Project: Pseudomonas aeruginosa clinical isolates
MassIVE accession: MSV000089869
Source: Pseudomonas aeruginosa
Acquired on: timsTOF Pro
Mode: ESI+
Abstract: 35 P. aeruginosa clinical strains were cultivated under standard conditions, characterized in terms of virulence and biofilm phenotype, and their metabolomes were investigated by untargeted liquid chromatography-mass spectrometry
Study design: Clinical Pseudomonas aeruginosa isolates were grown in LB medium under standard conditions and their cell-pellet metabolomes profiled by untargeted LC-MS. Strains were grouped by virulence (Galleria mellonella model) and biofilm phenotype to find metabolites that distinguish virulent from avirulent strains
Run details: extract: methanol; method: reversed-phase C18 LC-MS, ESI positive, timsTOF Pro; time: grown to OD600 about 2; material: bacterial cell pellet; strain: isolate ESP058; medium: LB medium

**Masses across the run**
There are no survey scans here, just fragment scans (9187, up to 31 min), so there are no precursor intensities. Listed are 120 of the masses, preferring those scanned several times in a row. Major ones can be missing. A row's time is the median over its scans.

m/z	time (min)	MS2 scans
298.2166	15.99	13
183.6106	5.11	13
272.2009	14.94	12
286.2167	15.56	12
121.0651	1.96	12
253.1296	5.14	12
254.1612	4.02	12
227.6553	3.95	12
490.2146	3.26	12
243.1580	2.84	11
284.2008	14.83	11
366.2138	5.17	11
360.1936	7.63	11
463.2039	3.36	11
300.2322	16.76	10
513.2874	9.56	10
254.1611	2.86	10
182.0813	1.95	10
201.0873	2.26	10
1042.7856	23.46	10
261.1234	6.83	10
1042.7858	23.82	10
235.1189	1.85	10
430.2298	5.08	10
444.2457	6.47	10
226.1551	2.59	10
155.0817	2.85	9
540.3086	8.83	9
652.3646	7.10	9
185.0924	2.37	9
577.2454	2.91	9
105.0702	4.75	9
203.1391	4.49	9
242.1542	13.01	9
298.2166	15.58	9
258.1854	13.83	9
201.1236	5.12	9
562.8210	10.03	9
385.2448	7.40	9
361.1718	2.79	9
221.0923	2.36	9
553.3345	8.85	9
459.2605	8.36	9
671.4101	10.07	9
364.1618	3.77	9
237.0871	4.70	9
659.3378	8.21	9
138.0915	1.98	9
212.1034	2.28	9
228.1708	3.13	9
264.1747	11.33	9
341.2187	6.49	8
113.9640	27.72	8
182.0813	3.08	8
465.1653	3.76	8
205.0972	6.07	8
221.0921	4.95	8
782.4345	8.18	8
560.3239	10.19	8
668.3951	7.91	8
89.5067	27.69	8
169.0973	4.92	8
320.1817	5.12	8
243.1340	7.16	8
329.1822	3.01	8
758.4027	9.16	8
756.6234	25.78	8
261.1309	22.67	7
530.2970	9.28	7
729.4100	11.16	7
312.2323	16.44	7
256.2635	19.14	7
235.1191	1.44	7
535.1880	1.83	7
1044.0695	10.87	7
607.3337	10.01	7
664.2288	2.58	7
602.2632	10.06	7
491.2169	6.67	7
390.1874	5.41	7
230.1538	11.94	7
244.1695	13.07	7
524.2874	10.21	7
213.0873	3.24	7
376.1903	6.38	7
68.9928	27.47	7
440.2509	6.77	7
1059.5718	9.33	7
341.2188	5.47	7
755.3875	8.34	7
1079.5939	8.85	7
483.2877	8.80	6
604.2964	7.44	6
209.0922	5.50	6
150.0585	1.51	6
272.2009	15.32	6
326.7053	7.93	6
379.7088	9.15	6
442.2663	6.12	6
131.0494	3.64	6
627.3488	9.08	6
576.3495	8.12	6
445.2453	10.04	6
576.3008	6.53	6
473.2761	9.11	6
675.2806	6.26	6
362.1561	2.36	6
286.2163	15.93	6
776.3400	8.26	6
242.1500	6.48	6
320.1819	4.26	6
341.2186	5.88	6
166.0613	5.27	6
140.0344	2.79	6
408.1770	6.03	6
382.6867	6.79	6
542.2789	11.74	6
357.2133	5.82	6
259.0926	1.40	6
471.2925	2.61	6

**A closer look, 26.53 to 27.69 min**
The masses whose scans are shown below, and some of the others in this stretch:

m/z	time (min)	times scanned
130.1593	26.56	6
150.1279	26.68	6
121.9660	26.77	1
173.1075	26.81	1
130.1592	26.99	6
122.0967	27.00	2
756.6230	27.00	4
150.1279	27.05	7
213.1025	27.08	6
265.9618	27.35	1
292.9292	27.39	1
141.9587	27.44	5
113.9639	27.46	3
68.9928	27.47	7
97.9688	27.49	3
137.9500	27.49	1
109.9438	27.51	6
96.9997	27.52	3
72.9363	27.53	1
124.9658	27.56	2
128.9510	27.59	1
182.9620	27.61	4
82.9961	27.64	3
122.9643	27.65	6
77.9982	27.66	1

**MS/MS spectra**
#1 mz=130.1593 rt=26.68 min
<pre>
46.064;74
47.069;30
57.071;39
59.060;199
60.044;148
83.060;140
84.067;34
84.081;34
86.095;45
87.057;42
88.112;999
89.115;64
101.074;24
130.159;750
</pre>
The ion is C8H20N+. Estimated probability 0.99. Class: Organonitrogen compounds.
Annotated peaks: 46.064 = C2H8N+ loss of C6H12 | 88.112 = C5H14N+ loss of C3H6 | 130.159 = C8H20N+ precursor

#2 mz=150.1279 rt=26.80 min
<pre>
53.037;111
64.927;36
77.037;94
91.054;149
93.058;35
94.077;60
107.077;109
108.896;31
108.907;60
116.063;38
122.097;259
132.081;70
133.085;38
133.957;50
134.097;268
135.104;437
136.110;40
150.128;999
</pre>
The ion is C10H16N+. Estimated probability 0.99.
Annotated peaks: 91.054 = C7H7+ loss of C3H9N | 122.097 = C8H12N+ loss of C2H4 | 134.097 = C9H12N+ loss of CH4 | 135.104 = C9H13N+• | 150.128 = C10H16N+ precursor

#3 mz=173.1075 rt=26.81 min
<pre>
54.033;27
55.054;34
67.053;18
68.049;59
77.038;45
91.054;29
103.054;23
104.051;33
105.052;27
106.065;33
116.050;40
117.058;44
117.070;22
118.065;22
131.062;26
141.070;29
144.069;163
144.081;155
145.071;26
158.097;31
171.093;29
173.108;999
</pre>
The ion is C11H13N2+. Estimated probability 1.00.
Annotated peaks: 55.054 = C4H7+ | 67.053 = C5H7+ | 68.049 = C4H6N+ | 77.038 = C6H5+ loss of C5H8N2 | 91.054 = C7H7+ loss of C4H6N2 | 103.054 = C8H7+ loss of C3H6N2 | 106.065 = C7H8N+ loss of C4H5N | 116.050 = C8H6N+ loss of C3H7N | 117.058 = C8H7N+• | 117.070 = C9H9+ loss of C2H4N2 | 118.065 = C8H8N+ loss of C3H5N | 144.069 = C9H8N2+• | 144.081 = C10H10N+ loss of CH3N | 173.108 = C11H13N2+ precursor

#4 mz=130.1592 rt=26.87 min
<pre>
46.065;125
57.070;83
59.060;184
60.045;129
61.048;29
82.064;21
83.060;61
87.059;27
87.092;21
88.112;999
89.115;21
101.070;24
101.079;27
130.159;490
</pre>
The ion is C8H20N+. Estimated probability 0.99. Class: Organonitrogen compounds.
Annotated peaks: 46.065 = C2H8N+ loss of C6H12 | 57.070 = C4H9+ loss of C4H11N | 88.112 = C5H14N+ loss of C3H6 | 130.159 = C8H20N+ precursor

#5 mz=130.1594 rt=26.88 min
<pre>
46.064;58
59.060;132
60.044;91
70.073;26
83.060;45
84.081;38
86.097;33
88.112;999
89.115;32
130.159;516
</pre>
The ion is C8H20N+. Estimated probability 0.99. Class: Organonitrogen compounds.
Annotated peaks: 88.112 = C5H14N+ loss of C3H6 | 130.159 = C8H20N+ precursor

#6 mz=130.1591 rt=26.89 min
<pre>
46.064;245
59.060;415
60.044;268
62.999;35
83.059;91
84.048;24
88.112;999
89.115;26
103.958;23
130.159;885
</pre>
The ion is C8H20N+. Estimated probability 0.99. Class: Organonitrogen compounds.
Annotated peaks: 46.064 = C2H8N+ loss of C6H12 | 88.112 = C5H14N+ loss of C3H6 | 130.159 = C8H20N+ precursor

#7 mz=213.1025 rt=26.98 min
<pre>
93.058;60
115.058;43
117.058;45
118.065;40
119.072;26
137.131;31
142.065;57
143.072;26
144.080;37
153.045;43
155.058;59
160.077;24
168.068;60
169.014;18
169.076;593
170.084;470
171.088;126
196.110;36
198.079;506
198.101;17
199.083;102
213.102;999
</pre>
Neutral formula C13H12N2O ([M+H]+); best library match Harmine, SMILES COc1ccc2c(c1)[nH]c1c(C)nccc12. (Alkaloids and derivatives / Harmala alkaloids).
Annotated peaks: 93.058 = C6H7N+• | 118.065 = C8H8N+ loss of C5H5NO | 142.065 = C10H8N+ loss of C3H5NO | 144.080 = C10H10N+ loss of C3H3NO | 169.076 = C11H9N2+ loss of C2H4O | 170.084 = C11H10N2+• | 198.079 = C12H10N2O+• | 213.102 = C13H13N2O+ precursor

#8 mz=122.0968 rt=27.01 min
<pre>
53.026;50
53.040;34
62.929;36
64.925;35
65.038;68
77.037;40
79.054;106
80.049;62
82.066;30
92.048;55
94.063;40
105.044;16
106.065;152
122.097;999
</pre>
Ion C8H12N+, likely [M+H]+ of C8H11N; structure open. Estimated probability 0.96.
Chance of each structure for C8H11N [M+H]+: 5-Ethyl-2-methylpyridine, CCc1ccc(C)nc1: 0.17 | N,N-Dimethylaniline, CN(C)c1ccccc1: 0.10 | 2-ethyl-6-methylpyridine, CCc1cccc(C)n1: 0.05 | not listed: 0.68
Annotated peaks: 79.054 = C6H7+ loss of C2H5N | 80.049 = C5H6N+ loss of C3H6 | 82.066 = C5H8N+ loss of C3H4 | 106.065 = C7H8N+ loss of CH4 | 122.097 = C8H12N+ precursor

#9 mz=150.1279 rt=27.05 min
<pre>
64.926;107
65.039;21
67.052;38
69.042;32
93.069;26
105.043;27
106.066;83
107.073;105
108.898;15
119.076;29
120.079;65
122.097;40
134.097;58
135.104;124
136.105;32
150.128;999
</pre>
The ion is C10H16N+. Estimated probability 1.00.
Annotated peaks: 65.039 = C5H5+ loss of C5H11N | 93.069 = C7H9+ loss of C3H7N | 106.066 = C7H8N+ loss of C3H8 | 107.073 = C7H9N+• | 122.097 = C8H12N+ loss of C2H4 | 134.097 = C9H12N+ loss of CH4 | 135.104 = C9H13N+• | 150.128 = C10H16N+ precursor

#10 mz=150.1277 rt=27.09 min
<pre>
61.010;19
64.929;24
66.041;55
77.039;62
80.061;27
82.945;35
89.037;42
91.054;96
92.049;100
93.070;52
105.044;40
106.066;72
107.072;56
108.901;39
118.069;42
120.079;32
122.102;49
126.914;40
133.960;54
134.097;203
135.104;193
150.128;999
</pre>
The ion is C10H16N+. Estimated probability 0.95.
Annotated peaks: 77.039 = C6H5+ loss of C4H11N | 91.054 = C7H7+ loss of C3H9N | 92.049 = C6H6N+ loss of C4H10 | 93.070 = C7H9+ loss of C3H7N | 106.066 = C7H8N+ loss of C3H8 | 107.072 = C7H9N+• | 134.097 = C9H12N+ loss of CH4 | 135.104 = C9H13N+• | 150.128 = C10H16N+ precursor

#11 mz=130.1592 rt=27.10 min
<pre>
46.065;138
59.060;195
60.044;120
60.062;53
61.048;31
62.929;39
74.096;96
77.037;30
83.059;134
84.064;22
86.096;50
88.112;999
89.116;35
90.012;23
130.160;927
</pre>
The ion is C8H20N+. Estimated probability 0.99. Class: Organonitrogen compounds.
Annotated peaks: 46.065 = C2H8N+ loss of C6H12 | 74.096 = C4H12N+ loss of C4H8 | 86.096 = C5H12N+ loss of C3H8 | 88.112 = C5H14N+ loss of C3H6 | 130.160 = C8H20N+ precursor

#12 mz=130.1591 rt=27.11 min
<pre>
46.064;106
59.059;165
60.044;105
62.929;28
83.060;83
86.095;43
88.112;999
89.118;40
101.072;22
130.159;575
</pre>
The ion is C8H20N+. Estimated probability 0.99. Class: Organonitrogen compounds.
Annotated peaks: 46.064 = C2H8N+ loss of C6H12 | 88.112 = C5H14N+ loss of C3H6 | 130.159 = C8H20N+ precursor

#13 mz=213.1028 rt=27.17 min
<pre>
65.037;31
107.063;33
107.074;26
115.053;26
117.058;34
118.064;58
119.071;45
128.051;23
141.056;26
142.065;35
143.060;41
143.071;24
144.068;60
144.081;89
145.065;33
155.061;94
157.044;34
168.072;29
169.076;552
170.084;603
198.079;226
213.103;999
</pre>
C13H12N2O, seen as [M+H]+. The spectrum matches Harmine, COc1ccc2c(c1)[nH]c1c(C)nccc12 (MSI level 2). (Harmala alkaloids).
Annotated peaks: 115.053 = C9H7+ loss of C4H6N2O | 118.064 = C8H8N+ loss of C5H5NO | 128.051 = C9H6N+ loss of C4H7NO | 142.065 = C10H8N+ loss of C3H5NO | 144.081 = C10H10N+ loss of C3H3NO | 155.061 = C10H7N2+ loss of C3H6O | 169.076 = C11H9N2+ loss of C2H4O | 170.084 = C11H10N2+• | 198.079 = C12H10N2O+• | 213.103 = C13H13N2O+ precursor

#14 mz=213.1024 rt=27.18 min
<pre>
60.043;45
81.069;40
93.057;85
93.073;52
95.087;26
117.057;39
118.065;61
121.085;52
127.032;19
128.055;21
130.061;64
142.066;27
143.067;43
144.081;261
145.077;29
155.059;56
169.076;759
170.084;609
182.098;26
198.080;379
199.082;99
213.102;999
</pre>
Tentative: Harmine (C13H12N2O, [M+H]+), COc1ccc2c(c1)[nH]c1c(C)nccc12, or a close isomer. Class: Alkaloids and derivatives / Harmala alkaloids.
Annotated peaks: 93.057 = C6H7N+• | 118.065 = C8H8N+ loss of C5H5NO | 144.081 = C10H10N+ loss of C3H3NO | 169.076 = C11H9N2+ loss of C2H4O | 170.084 = C11H10N2+• | 198.080 = C12H10N2O+• | 213.102 = C13H13N2O+ precursor

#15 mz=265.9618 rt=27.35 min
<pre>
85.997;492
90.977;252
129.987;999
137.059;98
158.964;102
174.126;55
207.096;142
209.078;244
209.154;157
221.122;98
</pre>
Likely inorganic or metal-containing ion. Estimated probability 0.80.

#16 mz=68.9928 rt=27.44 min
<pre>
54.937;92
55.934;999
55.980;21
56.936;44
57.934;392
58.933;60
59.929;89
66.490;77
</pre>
Likely inorganic or metal-containing ion. Estimated probability 0.80.

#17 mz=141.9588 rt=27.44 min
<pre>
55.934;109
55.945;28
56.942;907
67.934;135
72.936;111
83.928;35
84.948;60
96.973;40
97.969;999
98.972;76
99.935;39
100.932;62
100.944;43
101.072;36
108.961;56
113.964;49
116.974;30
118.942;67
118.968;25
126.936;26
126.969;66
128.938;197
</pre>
Likely inorganic or metal-containing ion. Estimated probability 0.80.

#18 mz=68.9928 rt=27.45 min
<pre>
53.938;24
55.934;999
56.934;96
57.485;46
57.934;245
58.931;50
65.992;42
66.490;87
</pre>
Likely inorganic or metal-containing ion. Estimated probability 0.80.

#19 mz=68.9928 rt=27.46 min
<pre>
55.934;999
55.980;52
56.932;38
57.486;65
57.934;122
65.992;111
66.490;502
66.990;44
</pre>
Likely inorganic or metal-containing ion. Estimated probability 0.80.

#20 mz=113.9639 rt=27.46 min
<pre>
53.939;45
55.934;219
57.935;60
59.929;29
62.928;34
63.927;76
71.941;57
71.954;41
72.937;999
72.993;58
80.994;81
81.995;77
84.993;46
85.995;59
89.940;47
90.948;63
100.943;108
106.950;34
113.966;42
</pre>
Likely inorganic or metal-containing ion. Estimated probability 0.80.

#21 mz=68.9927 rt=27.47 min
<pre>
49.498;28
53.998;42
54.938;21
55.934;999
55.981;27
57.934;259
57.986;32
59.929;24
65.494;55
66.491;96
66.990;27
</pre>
Likely inorganic or metal-containing ion. Estimated probability 0.80.

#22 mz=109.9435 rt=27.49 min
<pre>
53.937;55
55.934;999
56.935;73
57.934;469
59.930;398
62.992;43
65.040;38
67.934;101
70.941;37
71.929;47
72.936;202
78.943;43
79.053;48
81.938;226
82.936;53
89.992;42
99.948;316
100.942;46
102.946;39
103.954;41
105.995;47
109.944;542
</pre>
Likely inorganic or metal-containing ion. Estimated probability 0.80.

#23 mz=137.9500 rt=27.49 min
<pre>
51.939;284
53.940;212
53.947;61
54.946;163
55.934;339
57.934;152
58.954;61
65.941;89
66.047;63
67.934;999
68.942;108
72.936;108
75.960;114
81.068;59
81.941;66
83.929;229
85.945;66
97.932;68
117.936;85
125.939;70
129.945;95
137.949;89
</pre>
Likely inorganic or metal-containing ion. Estimated probability 0.80.

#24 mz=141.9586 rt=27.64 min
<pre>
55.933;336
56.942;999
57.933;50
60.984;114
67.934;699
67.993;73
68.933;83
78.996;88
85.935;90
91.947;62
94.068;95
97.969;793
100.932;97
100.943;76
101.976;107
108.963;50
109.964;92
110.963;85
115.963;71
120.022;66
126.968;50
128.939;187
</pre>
Likely inorganic or metal-containing ion. Estimated probability 0.80.

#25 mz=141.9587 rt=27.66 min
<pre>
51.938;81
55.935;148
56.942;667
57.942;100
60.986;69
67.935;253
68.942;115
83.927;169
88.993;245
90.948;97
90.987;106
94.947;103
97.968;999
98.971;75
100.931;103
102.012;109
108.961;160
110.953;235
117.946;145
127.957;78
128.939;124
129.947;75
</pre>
Likely inorganic or metal-containing ion. Estimated probability 0.65.

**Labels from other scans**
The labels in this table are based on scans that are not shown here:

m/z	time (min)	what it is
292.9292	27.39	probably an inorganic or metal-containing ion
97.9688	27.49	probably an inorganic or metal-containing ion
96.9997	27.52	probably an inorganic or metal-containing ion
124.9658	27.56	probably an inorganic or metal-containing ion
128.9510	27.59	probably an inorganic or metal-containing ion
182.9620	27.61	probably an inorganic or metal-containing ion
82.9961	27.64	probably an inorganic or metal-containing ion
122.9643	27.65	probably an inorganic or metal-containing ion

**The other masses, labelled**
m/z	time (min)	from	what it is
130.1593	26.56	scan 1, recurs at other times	C8H20N+ (perhaps background, or a peak's tail)
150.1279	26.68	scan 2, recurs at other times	C10H16N+ (perhaps background, or a peak's tail)
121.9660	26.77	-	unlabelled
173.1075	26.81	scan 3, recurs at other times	C11H13N2+ (perhaps background, or a peak's tail)
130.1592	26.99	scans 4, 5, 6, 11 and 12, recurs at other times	C8H20N+ (perhaps background, or a peak's tail)
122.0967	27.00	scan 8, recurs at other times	probably C8H11N [M+H]+ (perhaps background, or a peak's tail)
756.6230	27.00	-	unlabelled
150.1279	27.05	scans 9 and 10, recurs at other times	C10H16N+ (perhaps background, or a peak's tail)
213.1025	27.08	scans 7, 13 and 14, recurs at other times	putatively Harmine, C13H12N2O [M+H]+ (perhaps background, or a peak's tail)
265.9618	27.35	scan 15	probably an inorganic or metal-containing ion
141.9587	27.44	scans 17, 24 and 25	probably an inorganic or metal-containing ion
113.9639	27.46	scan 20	probably an inorganic or metal-containing ion
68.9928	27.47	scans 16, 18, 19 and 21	probably an inorganic or metal-containing ion
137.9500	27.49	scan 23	probably an inorganic or metal-containing ion
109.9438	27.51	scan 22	probably an inorganic or metal-containing ion
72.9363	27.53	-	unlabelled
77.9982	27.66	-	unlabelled